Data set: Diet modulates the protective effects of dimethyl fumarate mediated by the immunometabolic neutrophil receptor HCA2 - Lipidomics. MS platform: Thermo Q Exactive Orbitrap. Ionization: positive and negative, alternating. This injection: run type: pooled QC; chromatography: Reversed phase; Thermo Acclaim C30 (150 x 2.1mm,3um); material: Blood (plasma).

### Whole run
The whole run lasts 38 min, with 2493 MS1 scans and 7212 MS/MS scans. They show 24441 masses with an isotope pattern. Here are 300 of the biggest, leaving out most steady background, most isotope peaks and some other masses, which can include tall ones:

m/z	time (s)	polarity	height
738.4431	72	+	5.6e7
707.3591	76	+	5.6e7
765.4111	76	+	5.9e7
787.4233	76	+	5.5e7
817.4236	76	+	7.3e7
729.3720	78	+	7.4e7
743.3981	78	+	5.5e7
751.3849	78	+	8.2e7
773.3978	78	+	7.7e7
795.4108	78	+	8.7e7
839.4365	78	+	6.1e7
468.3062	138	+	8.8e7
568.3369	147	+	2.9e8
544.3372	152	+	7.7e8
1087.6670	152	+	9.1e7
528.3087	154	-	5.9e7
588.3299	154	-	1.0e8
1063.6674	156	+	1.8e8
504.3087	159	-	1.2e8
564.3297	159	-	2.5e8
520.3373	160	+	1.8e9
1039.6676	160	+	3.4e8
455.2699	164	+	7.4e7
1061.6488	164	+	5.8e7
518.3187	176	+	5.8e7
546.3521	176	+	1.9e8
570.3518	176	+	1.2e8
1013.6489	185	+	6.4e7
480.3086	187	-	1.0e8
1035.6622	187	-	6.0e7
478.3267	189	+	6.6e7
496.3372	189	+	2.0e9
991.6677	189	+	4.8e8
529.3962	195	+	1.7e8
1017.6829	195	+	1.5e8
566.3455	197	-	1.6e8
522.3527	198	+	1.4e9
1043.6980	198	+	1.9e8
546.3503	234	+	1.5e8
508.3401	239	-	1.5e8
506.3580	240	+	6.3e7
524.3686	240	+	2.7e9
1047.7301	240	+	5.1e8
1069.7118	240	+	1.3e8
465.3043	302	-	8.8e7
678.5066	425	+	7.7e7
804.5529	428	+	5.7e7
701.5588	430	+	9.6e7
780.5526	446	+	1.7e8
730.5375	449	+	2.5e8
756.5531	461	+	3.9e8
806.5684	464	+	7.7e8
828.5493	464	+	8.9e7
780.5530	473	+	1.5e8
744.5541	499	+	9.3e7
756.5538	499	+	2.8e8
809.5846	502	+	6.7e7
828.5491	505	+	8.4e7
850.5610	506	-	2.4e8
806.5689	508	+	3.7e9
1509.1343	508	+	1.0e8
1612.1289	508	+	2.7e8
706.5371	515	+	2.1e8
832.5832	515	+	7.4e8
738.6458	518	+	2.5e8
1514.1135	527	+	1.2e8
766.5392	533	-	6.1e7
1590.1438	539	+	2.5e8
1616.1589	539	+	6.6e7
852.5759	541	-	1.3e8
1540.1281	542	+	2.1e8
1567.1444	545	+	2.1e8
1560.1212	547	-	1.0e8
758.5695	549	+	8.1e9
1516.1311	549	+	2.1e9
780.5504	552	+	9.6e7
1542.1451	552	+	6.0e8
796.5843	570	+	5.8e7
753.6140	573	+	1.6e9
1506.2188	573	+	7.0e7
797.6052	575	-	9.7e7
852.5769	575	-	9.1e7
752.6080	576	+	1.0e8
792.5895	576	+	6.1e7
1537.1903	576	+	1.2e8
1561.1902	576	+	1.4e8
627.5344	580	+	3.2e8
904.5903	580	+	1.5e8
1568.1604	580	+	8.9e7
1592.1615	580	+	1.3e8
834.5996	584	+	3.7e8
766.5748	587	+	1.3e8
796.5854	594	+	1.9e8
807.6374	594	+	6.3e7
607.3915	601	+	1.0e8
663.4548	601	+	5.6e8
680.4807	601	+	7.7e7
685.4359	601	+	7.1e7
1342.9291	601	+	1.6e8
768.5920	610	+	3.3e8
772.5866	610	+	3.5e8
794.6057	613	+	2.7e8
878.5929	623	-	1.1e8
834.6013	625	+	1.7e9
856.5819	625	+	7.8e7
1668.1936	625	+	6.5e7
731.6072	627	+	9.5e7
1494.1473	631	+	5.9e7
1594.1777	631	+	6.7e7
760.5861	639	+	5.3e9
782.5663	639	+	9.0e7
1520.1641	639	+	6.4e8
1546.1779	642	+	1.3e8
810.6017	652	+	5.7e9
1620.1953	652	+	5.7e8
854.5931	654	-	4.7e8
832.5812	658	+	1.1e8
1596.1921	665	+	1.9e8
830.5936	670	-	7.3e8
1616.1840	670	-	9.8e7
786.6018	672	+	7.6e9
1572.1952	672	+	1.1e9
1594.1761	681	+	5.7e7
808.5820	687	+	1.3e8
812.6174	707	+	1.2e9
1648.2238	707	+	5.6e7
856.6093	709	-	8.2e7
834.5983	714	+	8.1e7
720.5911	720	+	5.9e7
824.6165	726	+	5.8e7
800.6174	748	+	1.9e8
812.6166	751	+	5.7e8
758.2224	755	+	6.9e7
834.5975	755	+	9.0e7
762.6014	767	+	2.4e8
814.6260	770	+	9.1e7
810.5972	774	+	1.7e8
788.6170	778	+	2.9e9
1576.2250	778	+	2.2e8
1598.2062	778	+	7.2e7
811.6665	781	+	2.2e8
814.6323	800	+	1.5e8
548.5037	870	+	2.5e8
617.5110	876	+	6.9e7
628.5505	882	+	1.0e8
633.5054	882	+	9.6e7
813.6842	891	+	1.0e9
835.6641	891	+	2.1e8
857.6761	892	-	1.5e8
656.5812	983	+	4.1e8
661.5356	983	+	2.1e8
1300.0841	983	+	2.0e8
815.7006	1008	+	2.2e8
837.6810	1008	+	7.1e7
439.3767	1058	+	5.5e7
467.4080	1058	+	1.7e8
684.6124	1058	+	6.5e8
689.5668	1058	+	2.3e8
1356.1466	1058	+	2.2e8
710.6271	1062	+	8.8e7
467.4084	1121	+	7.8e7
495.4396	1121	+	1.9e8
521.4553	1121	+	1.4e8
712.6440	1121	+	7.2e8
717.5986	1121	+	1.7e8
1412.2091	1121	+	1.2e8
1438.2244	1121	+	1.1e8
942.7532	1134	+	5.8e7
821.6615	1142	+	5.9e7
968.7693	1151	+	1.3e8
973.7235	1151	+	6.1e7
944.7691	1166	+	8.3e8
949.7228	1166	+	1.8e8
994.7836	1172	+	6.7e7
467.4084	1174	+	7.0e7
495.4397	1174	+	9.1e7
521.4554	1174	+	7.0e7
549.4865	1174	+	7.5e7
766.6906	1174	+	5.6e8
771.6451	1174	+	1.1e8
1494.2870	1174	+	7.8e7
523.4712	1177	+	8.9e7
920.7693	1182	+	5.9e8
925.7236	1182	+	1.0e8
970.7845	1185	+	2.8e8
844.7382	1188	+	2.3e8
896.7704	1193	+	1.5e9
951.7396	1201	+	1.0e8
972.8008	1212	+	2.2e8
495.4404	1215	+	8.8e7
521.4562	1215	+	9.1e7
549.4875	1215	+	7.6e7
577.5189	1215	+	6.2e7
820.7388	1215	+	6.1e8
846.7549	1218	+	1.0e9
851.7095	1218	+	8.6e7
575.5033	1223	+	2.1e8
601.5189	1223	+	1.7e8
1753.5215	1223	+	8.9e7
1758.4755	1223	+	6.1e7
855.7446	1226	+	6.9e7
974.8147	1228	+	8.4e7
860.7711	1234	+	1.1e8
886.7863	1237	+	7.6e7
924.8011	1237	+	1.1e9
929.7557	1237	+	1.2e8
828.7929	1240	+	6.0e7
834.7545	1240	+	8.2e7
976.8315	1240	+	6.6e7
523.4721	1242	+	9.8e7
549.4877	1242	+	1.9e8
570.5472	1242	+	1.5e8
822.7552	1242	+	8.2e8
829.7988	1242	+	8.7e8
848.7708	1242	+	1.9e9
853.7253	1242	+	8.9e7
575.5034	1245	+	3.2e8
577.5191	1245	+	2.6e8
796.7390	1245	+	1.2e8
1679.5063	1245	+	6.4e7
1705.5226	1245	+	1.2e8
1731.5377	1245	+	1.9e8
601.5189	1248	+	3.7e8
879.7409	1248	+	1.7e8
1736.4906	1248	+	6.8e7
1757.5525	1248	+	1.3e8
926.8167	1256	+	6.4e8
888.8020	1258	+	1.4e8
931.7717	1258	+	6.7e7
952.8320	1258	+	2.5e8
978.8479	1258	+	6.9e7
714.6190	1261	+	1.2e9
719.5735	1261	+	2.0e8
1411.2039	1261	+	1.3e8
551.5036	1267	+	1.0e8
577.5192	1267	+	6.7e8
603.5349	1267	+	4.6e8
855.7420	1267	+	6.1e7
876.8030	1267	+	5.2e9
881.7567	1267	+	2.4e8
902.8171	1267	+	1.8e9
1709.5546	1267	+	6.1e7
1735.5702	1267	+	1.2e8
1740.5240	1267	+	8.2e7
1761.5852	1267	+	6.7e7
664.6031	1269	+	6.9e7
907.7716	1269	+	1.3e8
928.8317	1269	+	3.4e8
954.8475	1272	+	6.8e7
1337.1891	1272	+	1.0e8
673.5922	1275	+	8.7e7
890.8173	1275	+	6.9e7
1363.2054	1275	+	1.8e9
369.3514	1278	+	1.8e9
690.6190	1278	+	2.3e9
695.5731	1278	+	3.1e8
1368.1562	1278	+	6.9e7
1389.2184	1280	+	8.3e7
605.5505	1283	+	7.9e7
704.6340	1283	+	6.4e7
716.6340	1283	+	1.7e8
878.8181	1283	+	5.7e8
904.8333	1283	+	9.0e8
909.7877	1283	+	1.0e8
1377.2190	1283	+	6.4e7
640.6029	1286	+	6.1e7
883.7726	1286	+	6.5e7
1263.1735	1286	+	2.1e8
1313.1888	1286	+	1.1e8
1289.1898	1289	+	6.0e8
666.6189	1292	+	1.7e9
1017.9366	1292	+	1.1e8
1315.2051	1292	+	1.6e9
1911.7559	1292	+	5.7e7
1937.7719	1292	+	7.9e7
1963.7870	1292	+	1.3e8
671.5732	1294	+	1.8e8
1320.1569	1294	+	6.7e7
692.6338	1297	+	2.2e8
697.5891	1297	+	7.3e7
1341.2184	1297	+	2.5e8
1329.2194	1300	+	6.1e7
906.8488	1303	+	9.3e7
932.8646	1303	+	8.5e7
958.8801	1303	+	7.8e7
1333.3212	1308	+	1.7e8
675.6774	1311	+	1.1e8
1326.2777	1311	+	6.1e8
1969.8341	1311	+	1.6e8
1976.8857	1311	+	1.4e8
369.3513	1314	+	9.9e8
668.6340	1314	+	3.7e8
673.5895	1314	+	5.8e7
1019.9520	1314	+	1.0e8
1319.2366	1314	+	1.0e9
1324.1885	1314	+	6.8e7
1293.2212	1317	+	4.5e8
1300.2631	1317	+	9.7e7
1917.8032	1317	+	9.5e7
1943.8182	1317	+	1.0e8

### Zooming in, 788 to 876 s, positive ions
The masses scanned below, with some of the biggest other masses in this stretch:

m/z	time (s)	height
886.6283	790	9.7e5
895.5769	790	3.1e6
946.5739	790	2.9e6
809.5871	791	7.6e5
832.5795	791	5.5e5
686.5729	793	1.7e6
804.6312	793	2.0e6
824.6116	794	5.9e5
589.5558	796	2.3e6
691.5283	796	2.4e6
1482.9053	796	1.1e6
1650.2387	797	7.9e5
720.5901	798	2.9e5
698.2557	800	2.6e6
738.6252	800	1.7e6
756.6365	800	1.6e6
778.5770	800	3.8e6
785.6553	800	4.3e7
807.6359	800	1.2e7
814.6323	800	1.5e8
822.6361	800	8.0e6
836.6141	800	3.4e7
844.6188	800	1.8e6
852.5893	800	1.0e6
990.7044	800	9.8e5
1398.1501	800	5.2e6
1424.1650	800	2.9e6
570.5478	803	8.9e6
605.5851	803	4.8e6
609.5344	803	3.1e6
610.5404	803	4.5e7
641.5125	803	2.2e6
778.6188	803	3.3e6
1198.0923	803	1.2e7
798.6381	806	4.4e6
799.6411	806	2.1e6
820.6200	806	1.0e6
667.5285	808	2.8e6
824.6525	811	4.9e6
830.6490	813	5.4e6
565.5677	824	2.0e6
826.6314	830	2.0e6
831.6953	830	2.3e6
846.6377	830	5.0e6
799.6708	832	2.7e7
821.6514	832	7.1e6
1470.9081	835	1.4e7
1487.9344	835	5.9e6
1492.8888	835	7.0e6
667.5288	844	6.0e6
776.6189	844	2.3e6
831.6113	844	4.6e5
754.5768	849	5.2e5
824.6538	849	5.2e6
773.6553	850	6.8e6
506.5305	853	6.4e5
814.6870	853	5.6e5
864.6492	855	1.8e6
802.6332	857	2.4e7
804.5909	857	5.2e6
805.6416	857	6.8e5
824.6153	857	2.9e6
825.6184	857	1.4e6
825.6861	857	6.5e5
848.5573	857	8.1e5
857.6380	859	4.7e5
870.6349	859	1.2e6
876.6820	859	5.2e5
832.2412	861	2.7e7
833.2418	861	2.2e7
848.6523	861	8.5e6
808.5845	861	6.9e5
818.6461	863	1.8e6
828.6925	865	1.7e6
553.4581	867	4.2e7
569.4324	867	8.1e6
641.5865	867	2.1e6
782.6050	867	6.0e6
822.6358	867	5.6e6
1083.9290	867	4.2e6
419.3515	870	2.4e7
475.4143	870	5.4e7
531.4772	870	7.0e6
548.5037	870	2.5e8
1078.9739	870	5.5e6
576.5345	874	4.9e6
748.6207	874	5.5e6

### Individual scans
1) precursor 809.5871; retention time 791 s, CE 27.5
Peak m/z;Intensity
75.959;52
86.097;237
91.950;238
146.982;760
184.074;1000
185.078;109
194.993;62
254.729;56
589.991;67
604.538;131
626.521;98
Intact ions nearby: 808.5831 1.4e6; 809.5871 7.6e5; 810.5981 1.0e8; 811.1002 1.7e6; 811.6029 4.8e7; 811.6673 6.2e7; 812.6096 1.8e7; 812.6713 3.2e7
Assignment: Tentative composition C44H84NNaO8P+. (p = 0.66) Likely class: Glycerophospholipids. The selected precursor is its M+1 isotope peak.

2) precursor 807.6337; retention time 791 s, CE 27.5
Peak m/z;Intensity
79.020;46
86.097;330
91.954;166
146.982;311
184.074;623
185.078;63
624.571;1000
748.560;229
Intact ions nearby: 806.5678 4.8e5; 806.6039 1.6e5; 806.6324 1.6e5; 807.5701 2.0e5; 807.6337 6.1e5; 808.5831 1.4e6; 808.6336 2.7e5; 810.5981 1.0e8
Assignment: Tentatively the lipid SM 40:2;O2 (C45H89N2O6P, [M+Na]+). (p = 0.51).
Peak formulas, by exact mass: 86.097 = C5H12N+ | 146.982 = C2H5NaO4P+ | 748.560 = C42H80NNaO6P+ loss of C3H9N

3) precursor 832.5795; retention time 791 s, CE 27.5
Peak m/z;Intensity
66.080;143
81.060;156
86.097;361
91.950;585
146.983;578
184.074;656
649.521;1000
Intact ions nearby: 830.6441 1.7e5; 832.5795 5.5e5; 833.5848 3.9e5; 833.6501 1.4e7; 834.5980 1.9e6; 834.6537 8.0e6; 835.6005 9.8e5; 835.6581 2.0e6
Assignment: Ion C46H84NNaO8P+, likely [M+Na]+ of C46H84NO8P; structure open. (p = 0.90). Likely class: Glycerophospholipids. This scan alone may not settle the call.
Peak formulas, by exact mass: 86.097 = C5H12N+ | 146.983 = C2H5NaO4P+

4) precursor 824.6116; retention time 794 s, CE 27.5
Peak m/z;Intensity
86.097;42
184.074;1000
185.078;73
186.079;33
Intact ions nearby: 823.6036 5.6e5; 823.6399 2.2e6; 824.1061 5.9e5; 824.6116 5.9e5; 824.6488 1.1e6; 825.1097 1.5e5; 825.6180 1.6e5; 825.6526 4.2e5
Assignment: Ion C47H87NO8P+, likely [M+H]+ of C47H86NO8P; structure open. (p = 0.92) Likely class: Glycerophospholipids. This scan alone may not settle the call. The spectrum may be mixed.
Peak formulas, by exact mass: 86.097 = C5H12N+ | 184.074 = C5H15NO4P+

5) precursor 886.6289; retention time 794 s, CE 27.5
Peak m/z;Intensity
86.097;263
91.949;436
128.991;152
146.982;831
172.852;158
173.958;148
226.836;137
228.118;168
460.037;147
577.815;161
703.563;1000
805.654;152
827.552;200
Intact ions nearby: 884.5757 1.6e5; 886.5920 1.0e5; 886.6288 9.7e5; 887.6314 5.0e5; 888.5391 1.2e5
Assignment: Ion C50H90NNaO8P+, likely [M+Na]+ of C50H90NO8P; structure open. (p = 0.87). Likely class: Glycerophospholipids.
Peak formulas, by exact mass: 86.097 = C5H12N+ | 146.982 = C2H5NaO4P+ | 173.958 = C4HNO5P+

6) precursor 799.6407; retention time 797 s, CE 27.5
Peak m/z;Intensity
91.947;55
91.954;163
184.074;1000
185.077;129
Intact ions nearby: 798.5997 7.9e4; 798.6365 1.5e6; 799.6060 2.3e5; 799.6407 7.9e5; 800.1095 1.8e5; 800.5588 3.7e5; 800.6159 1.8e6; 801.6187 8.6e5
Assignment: Lipid PC O-38:3 (C46H88NO7P, [M+H]+); chains and positions are not fixed. The selected precursor is its M+1 isotope peak. (p = 0.92)

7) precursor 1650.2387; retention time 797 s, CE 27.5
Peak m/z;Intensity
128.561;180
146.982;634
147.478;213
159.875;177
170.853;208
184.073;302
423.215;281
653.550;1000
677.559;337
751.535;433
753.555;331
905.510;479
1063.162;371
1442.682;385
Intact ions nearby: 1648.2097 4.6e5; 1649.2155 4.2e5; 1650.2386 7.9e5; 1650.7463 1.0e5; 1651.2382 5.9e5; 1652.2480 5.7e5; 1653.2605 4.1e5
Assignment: Tentative composition C92H176N2NaO16P2+. This ion alone may not settle the call. Some main peaks are unassigned, so the spectrum may be mixed.

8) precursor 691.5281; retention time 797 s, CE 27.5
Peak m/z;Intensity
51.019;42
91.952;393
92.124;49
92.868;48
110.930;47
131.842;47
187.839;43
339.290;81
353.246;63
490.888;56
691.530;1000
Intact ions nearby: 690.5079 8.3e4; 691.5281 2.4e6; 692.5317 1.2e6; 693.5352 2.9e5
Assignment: Likely inorganic or metal-containing ion. (p = 0.65)

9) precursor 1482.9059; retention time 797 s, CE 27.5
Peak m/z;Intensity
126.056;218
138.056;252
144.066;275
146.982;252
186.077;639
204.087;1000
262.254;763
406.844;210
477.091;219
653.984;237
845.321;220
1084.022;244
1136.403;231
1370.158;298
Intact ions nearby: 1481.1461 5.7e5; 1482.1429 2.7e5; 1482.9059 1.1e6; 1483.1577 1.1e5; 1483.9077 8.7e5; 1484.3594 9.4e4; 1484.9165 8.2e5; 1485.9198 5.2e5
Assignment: Small ions: 144.066 C6H10NO3+, 126.056 C6H8NO2+. No confident formula. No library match.

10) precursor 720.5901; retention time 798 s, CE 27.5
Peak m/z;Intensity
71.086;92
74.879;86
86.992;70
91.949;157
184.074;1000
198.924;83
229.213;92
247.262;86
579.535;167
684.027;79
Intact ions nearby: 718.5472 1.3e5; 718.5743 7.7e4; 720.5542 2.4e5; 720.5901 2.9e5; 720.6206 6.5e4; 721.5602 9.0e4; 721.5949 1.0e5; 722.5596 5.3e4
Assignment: Ion C40H83NO7P+, likely [M+H]+ of C40H82NO7P; structure open. (p = 0.80) Likely class: Glycerophospholipids. The spectrum may be mixed.
Peak formulas, by exact mass: 71.086 = C5H11+ | 184.074 = C5H15NO4P+ | 579.535 = C37H71O4+

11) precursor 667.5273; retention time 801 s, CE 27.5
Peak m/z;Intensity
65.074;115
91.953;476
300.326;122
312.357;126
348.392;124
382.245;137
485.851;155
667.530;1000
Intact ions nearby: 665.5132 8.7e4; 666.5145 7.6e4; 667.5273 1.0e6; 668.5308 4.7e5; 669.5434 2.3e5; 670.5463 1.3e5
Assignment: Tentative composition C41H72NaO5+. This ion alone may not settle the call.

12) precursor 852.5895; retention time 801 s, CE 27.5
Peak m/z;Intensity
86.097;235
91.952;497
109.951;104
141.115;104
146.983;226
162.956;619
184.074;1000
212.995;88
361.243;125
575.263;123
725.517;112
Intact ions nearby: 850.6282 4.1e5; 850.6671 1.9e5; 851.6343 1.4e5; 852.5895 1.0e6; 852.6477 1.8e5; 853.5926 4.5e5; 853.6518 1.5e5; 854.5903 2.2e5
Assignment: Probably PC 38:2, C46H88NO8P, as [M+K]+. This ion alone may not settle the call. (p = 0.81).
Peak formulas, by exact mass: 86.097 = C5H12N+ | 162.956 = C2H5KO4P+

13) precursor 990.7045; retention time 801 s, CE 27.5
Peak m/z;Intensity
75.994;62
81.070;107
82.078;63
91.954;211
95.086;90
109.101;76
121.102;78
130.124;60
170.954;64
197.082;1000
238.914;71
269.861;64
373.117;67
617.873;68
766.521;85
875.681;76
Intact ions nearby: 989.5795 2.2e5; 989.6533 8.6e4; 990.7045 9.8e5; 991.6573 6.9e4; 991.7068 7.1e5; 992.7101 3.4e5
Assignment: Tentative composition C60H96NO10+. (p = 0.66).
Peak formulas, by exact mass: 81.070 = C6H9+ | 95.086 = C7H11+ | 109.101 = C8H13+ | 121.102 = C9H13+ | 197.082 = C10H13O4+ | 875.681 = C56H91O7+
Candidates for C60H92O10 [M+NH4]+, with the chance of each: COc1c(O)c(C)c(CC=C(C)CCC=C(C)CCC=C(C)CCC=C(C)CCC=C(C)CCC=C(C)CCC=C(C)CCC=C(C)CCC=C(C)C)c(OC2OC(C(=O)O)C(O)C(O)C2O)c1OC (in silico) 0.14 | COc1c(O)c(CC=C(C)CCC=C(C)CCC=C(C)CCC=C(C)CCC=C(C)CCC=C(C)CCC=C(C)CCC=C(C)CCC=C(C)C)c(C)c(OC2OC(C(=O)O)C(O)C(O)C2O)c1OC (in silico) 0.03 | something else 0.83

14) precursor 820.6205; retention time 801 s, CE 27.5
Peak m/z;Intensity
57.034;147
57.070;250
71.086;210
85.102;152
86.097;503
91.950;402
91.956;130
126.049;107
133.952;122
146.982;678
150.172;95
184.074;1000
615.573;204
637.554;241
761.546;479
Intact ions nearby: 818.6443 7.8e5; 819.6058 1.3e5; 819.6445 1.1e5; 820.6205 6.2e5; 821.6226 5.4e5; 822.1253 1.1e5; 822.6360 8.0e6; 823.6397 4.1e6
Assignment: Ion C48H87NO7P+, likely [M+H]+ of C48H86NO7P; structure open. (p = 0.78). Likely class: Glycerophospholipids. This scan alone may not settle the call.
Peak formulas, by exact mass: 57.034 = C3H5O+ | 57.070 = C4H9+ | 71.086 = C5H11+ | 85.102 = C6H13+ | 86.097 = C5H12N+ | 184.074 = C5H15NO4P+ | 615.573 = C41H75O3+ | 761.546 = C45H78O7P+ loss of C3H9N

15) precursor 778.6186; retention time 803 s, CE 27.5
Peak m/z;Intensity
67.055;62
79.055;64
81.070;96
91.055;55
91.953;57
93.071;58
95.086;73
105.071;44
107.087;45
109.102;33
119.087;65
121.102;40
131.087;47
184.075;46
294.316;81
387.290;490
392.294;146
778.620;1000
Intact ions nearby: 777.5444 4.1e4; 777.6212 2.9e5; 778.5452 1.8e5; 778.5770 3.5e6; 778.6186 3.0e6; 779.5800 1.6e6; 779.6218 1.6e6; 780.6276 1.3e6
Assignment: Small ions: 131.087 C10H11+, 121.102 C9H13+, 119.087 C9H11+, 109.102 C8H13+, 107.087 C8H11+, 105.071 C8H9+, 95.086 C7H11+, 93.071 C7H9+, 91.055 C7H7+, 81.070 C6H9+, 79.055 C6H7+, 67.055 C5H7+. No confident formula. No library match. The spectrum may be mixed.

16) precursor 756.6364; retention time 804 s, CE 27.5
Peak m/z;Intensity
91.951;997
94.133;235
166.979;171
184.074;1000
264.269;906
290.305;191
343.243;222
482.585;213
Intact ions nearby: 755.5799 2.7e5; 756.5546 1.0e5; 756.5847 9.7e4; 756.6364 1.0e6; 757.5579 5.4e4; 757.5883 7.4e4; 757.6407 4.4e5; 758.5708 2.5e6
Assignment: hexosylceramide; HexCer 18:1;O2/20:0; C44H85NO8; [M+H]+. Double-bond positions are not determined.
Peak formulas, by exact mass: 264.269 = C18H34N+ | 343.243 = C26H31+

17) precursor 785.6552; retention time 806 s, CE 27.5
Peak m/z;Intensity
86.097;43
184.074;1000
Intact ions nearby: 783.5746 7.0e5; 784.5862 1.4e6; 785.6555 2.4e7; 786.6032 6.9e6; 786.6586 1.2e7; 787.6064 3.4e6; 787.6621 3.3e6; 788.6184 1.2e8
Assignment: This mass peaks at the same time as that of scan 2, and the two masses fit one molecule, C45H89N2O6P, as [M+Na]+ there and [M+H]+ here. Lipid SM 40:2;O2 (C45H89N2O6P, [M+H]+); chains and positions are not fixed. (p = 0.96).
Peak formulas, by exact mass: 86.097 = C5H12N+ | 184.074 = C5H15NO4P+

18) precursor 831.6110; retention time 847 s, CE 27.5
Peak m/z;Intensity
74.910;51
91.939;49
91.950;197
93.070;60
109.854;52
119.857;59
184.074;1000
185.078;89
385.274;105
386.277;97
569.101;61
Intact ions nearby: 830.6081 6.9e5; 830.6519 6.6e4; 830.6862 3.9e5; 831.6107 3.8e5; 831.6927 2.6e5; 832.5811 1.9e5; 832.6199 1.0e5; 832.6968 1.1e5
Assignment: Tentative composition C49H85NO7P+.

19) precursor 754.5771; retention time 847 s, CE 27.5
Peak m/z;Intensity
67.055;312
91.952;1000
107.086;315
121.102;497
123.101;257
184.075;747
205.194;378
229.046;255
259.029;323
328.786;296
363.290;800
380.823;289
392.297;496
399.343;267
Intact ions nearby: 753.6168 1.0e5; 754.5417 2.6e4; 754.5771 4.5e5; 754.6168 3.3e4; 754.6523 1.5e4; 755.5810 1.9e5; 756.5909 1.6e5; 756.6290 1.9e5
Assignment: Composition C43H81NO7P+; not identified further. (p = 0.96). Likely class: Glycerophospholipids. This scan alone may not settle the call.
Peak formulas, by exact mass: 67.055 = C5H7+ | 107.086 = C8H11+ | 121.102 = C9H13+ | 184.075 = C5H15NO4P+ | 363.290 = C23H39O3+

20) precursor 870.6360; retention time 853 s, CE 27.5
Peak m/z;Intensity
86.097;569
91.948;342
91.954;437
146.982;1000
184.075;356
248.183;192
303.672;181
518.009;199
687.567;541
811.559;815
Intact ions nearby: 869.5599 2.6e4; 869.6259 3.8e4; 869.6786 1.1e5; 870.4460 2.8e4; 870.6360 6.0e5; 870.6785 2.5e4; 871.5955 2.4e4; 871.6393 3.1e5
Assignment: Probably PC O-42:6, C50H90NO7P, as [M+Na]+. This ion alone may not settle the call. (p = 0.72).
Peak formulas, by exact mass: 86.097 = C5H12N+ | 146.982 = C2H5NaO4P+ | 811.559 = C47H81NaO7P+ loss of C3H9N

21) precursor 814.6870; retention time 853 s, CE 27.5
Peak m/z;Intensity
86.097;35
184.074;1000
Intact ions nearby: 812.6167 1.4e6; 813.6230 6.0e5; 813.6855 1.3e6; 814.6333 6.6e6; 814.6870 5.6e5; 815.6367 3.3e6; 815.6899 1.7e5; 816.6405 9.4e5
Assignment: Lipid SM 42:2;O2 (C47H93N2O6P, [M+H]+); chains and positions are not fixed. The selected precursor is its M+1 isotope peak. (p = 0.93) The spectrum may be mixed.

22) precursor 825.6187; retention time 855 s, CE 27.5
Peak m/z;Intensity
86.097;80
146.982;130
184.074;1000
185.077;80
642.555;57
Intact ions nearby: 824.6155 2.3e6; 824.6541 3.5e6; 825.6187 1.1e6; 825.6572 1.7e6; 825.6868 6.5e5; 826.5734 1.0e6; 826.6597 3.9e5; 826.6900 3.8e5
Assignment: Tentative composition C47H87NO8P+. The spectrum may be mixed.

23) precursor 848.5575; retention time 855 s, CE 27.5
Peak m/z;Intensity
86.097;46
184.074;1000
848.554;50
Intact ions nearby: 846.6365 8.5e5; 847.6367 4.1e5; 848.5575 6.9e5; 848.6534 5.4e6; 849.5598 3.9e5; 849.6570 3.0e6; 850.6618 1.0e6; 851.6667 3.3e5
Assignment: Probably PC 38:4, C46H84NO8P, as [M+K]+. This ion alone may not settle the call. (p = 0.82) The spectrum may be mixed.
Peak formulas, by exact mass: 86.097 = C5H12N+ | 848.554 = precursor

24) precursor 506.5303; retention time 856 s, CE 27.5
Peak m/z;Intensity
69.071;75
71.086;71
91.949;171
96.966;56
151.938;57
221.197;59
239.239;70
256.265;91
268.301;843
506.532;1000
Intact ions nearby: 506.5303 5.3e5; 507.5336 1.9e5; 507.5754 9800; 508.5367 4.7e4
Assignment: Tentatively N-[(Z)-octadec-9-enyl]hexadecanamide, CCCCCCCCC=CCCCCCCCCNC(=O)CCCCCCCCCCCCCCC or a related isomer (C34H67NO, [M+H]+). (p = 0.54).
Peak formulas, by exact mass: 69.071 = C5H9+ | 71.086 = C5H11+ | 239.239 = C16H31O+ | 256.265 = C16H34NO+ | 268.301 = C18H38N+ | 506.532 = precursor

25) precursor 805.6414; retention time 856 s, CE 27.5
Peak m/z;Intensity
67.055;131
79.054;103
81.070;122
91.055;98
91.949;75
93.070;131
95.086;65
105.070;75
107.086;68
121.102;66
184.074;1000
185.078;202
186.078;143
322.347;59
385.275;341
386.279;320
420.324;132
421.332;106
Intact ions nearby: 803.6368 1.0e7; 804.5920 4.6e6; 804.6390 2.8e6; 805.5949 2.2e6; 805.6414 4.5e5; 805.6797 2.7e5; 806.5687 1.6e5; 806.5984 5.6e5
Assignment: Small ions: 121.102 C9H13+, 107.086 C8H11+, 105.070 C8H9+, 95.086 C7H11+, 93.070 C7H9+, 91.055 C7H7+, 81.070 C6H9+, 79.054 C6H7+, 67.055 C5H7+. No confident formula. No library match. The spectrum may be mixed.

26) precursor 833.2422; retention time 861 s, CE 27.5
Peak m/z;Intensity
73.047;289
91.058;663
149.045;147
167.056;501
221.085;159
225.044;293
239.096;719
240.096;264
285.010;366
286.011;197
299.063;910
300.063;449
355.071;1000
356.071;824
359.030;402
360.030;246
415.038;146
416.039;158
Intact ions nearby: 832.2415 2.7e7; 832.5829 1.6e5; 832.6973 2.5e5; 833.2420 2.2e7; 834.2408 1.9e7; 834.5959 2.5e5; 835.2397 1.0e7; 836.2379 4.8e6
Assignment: Likely siloxane background ion. (p = 0.95)

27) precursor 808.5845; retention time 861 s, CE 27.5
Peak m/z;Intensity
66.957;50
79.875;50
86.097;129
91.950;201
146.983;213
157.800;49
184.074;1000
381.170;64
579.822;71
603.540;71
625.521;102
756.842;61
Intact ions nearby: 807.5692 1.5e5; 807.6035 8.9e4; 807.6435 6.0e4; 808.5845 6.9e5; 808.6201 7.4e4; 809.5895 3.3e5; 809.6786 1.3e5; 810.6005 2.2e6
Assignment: Composition C46H83NO8P+; not identified further. (p = 0.96). Likely class: Glycerophospholipids. This scan alone may not settle the call.
Peak formulas, by exact mass: 86.097 = C5H12N+ | 184.074 = C5H15NO4P+

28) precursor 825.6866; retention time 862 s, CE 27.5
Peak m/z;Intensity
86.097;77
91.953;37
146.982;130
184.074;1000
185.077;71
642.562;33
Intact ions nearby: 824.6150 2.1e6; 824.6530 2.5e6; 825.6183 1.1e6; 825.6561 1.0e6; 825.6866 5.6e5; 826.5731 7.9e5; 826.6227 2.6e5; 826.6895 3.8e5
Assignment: Tentatively the lipid SM 43:3;O2 (C48H93N2O6P, [M+H]+). (p = 0.65) The spectrum may be mixed.
Peak formulas, by exact mass: 86.097 = C5H12N+ | 184.074 = C5H15NO4P+

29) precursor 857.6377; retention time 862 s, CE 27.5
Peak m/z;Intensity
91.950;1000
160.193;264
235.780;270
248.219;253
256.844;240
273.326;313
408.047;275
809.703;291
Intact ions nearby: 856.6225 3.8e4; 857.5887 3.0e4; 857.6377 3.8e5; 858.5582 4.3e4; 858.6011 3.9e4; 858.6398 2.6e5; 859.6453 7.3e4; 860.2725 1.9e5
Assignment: Tentative composition C52H90O7P+. This ion alone may not settle the call. Some main peaks are unassigned, so the spectrum may be mixed.

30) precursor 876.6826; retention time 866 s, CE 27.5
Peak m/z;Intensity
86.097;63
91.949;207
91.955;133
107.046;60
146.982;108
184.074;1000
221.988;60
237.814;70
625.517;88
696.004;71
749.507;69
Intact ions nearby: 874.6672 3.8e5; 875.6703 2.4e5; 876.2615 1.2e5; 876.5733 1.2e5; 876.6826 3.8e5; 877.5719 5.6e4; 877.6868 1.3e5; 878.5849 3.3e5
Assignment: Ion C52H95NO7P+, likely [M+H]+ of C52H94NO7P; structure open. This scan alone may not settle the call. (p = 0.75).
Peak formulas, by exact mass: 86.097 = C5H12N+ | 184.074 = C5H15NO4P+

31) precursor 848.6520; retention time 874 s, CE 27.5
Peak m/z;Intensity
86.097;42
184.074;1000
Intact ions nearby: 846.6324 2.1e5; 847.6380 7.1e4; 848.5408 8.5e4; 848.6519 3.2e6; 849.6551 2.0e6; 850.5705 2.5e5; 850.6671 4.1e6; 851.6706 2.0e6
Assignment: This mass peaks at the same time as that of scan 20, and the two masses fit one molecule, C50H90NO7P, as [M+Na]+ there and [M+H]+ here. Level 3: PC O-42:6 | C50H90NO7P | [M+H]+.
Peak formulas, by exact mass: 86.097 = C5H12N+ | 184.074 = C5H15NO4P+

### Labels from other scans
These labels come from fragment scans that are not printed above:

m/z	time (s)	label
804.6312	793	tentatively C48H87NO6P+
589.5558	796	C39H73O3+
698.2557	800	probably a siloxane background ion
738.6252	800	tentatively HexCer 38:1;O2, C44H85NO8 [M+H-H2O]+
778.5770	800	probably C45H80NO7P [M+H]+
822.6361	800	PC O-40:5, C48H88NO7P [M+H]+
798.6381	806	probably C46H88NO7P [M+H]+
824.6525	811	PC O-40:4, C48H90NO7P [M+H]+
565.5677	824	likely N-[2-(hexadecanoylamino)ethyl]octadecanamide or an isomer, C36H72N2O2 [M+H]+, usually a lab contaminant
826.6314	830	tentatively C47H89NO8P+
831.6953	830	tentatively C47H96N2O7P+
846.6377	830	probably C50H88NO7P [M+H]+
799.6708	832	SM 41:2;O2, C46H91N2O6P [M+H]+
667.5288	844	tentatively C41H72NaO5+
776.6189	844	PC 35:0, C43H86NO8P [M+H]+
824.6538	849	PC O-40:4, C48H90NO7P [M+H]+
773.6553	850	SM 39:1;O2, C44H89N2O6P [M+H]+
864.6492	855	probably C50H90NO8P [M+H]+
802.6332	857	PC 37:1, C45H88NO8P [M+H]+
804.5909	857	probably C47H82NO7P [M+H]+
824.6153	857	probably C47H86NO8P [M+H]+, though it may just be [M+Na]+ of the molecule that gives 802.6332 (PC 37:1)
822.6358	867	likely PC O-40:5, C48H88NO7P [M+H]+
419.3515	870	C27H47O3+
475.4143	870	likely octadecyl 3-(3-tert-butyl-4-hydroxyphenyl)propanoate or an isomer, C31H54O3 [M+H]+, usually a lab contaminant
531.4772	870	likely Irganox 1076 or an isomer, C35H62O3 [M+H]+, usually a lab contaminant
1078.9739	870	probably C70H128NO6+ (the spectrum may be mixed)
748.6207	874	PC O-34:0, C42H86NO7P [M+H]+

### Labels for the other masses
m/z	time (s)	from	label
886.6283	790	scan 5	probably C50H90NO8P [M+Na]+
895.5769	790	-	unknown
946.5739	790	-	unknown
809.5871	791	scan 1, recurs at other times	perhaps an isotope peak of C44H84NNaO8P+ (perhaps background, or a peak's tail)
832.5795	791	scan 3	probably C46H84NO8P [M+Na]+
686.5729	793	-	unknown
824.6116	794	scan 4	probably C47H86NO8P [M+H]+ (the spectrum may be mixed)
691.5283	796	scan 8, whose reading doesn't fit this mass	unknown
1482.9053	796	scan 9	unknown
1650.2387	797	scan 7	tentatively C92H176N2NaO16P2+ (the spectrum may be mixed)
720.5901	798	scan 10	probably C40H82NO7P [M+H]+ (the spectrum may be mixed)
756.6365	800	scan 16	HexCer 18:1;O2/20:0, C44H85NO8 [M+H]+
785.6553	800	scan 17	SM 40:2;O2, C45H89N2O6P [M+H]+
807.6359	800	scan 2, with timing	probably [M+Na]+ of the molecule that gives 785.6553 (SM 40:2;O2)
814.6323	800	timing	probably [M+H]+ of the molecule that gives 852.5893 (likely PC 38:2)
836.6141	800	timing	probably [M+Na]+ of the molecule that gives 852.5893 (likely PC 38:2)
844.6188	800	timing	probably [M+Na]+ of the molecule that gives 822.6361 (PC O-40:5)
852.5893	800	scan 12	likely PC 38:2, C46H88NO8P [M+K]+
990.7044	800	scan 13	tentatively C60H96NO10+
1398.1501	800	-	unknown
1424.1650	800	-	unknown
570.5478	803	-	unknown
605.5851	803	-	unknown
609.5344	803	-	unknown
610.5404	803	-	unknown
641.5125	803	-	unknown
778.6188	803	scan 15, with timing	probably [M+Na]+ of the molecule that gives 756.6365 (HexCer 18:1;O2/20:0)
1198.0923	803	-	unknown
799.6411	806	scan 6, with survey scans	probably an isotope peak of 798.6381
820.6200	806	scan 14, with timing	probably C48H86NO7P [M+H]+, though it may just be [M+Na]+ of the molecule that gives 798.6381 (C46H88NO7P)
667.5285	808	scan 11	tentatively C41H72NaO5+
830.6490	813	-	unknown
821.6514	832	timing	probably [M+Na]+ of the molecule that gives 799.6708 (SM 41:2;O2)
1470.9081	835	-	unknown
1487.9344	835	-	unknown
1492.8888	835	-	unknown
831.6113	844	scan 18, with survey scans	probably an isotope peak of 830.6077
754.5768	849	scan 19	probably C43H81NO7P+
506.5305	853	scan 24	tentatively N-[(Z)-octadec-9-enyl]hexadecanamide or an isomer, C34H67NO [M+H]+
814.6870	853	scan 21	perhaps an isotope peak of C47H94N2O6P+
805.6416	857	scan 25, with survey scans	probably an isotope peak of 802.6332
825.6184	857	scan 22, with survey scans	probably an isotope peak of 824.6153
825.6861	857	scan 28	tentatively SM 43:3;O2, C48H93N2O6P [M+H]+ (the spectrum may be mixed)
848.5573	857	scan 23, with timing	likely PC 38:4, C46H84NO8P [M+K]+ (the spectrum may be mixed), though it may just be [M+2Na-H]+ of the molecule that gives 804.5909 (C47H82NO7P)
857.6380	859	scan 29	tentatively C52H90O7P+ (the spectrum may be mixed)
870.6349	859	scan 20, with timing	probably [M+Na]+ of the molecule that gives 848.6523 (PC O-42:6)
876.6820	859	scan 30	probably C52H94NO7P [M+H]+
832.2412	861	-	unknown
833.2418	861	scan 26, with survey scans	probably an isotope peak of 832.2412
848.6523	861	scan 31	PC O-42:6, C50H90NO7P [M+H]+
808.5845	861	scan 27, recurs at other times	probably C46H83NO8P+ (perhaps background, or a peak's tail)
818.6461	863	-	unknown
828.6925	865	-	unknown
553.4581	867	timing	probably [M+Na]+ of the molecule that gives 531.4772 (likely Irganox 1076 or an isomer), usually a lab contaminant
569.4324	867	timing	probably [M+K]+ of the molecule that gives 531.4772 (likely Irganox 1076 or an isomer), usually a lab contaminant
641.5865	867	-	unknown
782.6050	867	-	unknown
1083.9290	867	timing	probably [2M+Na]+ of the molecule that gives 531.4772 (likely Irganox 1076 or an isomer), usually a lab contaminant
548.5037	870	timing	probably [M+NH4]+ of the molecule that gives 531.4772 (likely Irganox 1076 or an isomer), usually a lab contaminant
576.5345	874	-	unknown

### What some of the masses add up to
- At 800 s, 2 masses probably come from one molecule, SM 40:2;O2 (C45H89N2O6P): 785.6553 [M+H]+ and 807.6359 [M+Na]+.
- At 800 s, 2 masses probably come from one molecule, HexCer 18:1;O2/20:0 (C44H85NO8): 756.6365 [M+H]+ and 778.6188 [M+Na]+.
- At 800 s, 3 masses probably come from one molecule, likely PC 38:2 (C46H88NO8P): 852.5893 [M+K]+, 814.6323 [M+H]+ and 836.6141 [M+Na]+.
- At 800 s, 2 masses probably come from one molecule, PC O-40:5 (C48H88NO7P): 822.6361 [M+H]+ and 844.6188 [M+Na]+.
- At 832 s, 2 masses probably come from one molecule, SM 41:2;O2 (C46H91N2O6P): 799.6708 [M+H]+ and 821.6514 [M+Na]+.
- At 861 s, 2 masses probably come from one molecule, PC O-42:6 (C50H90NO7P): 848.6523 [M+H]+ and 870.6349 [M+Na]+.
- At 870 s, 5 masses probably come from one molecule, likely Irganox 1076 or an isomer (C35H62O3), usually a lab contaminant: 531.4772 [M+H]+, 553.4581 [M+Na]+, 548.5037 [M+NH4]+, 569.4324 [M+K]+ and 1083.9290 [2M+Na]+.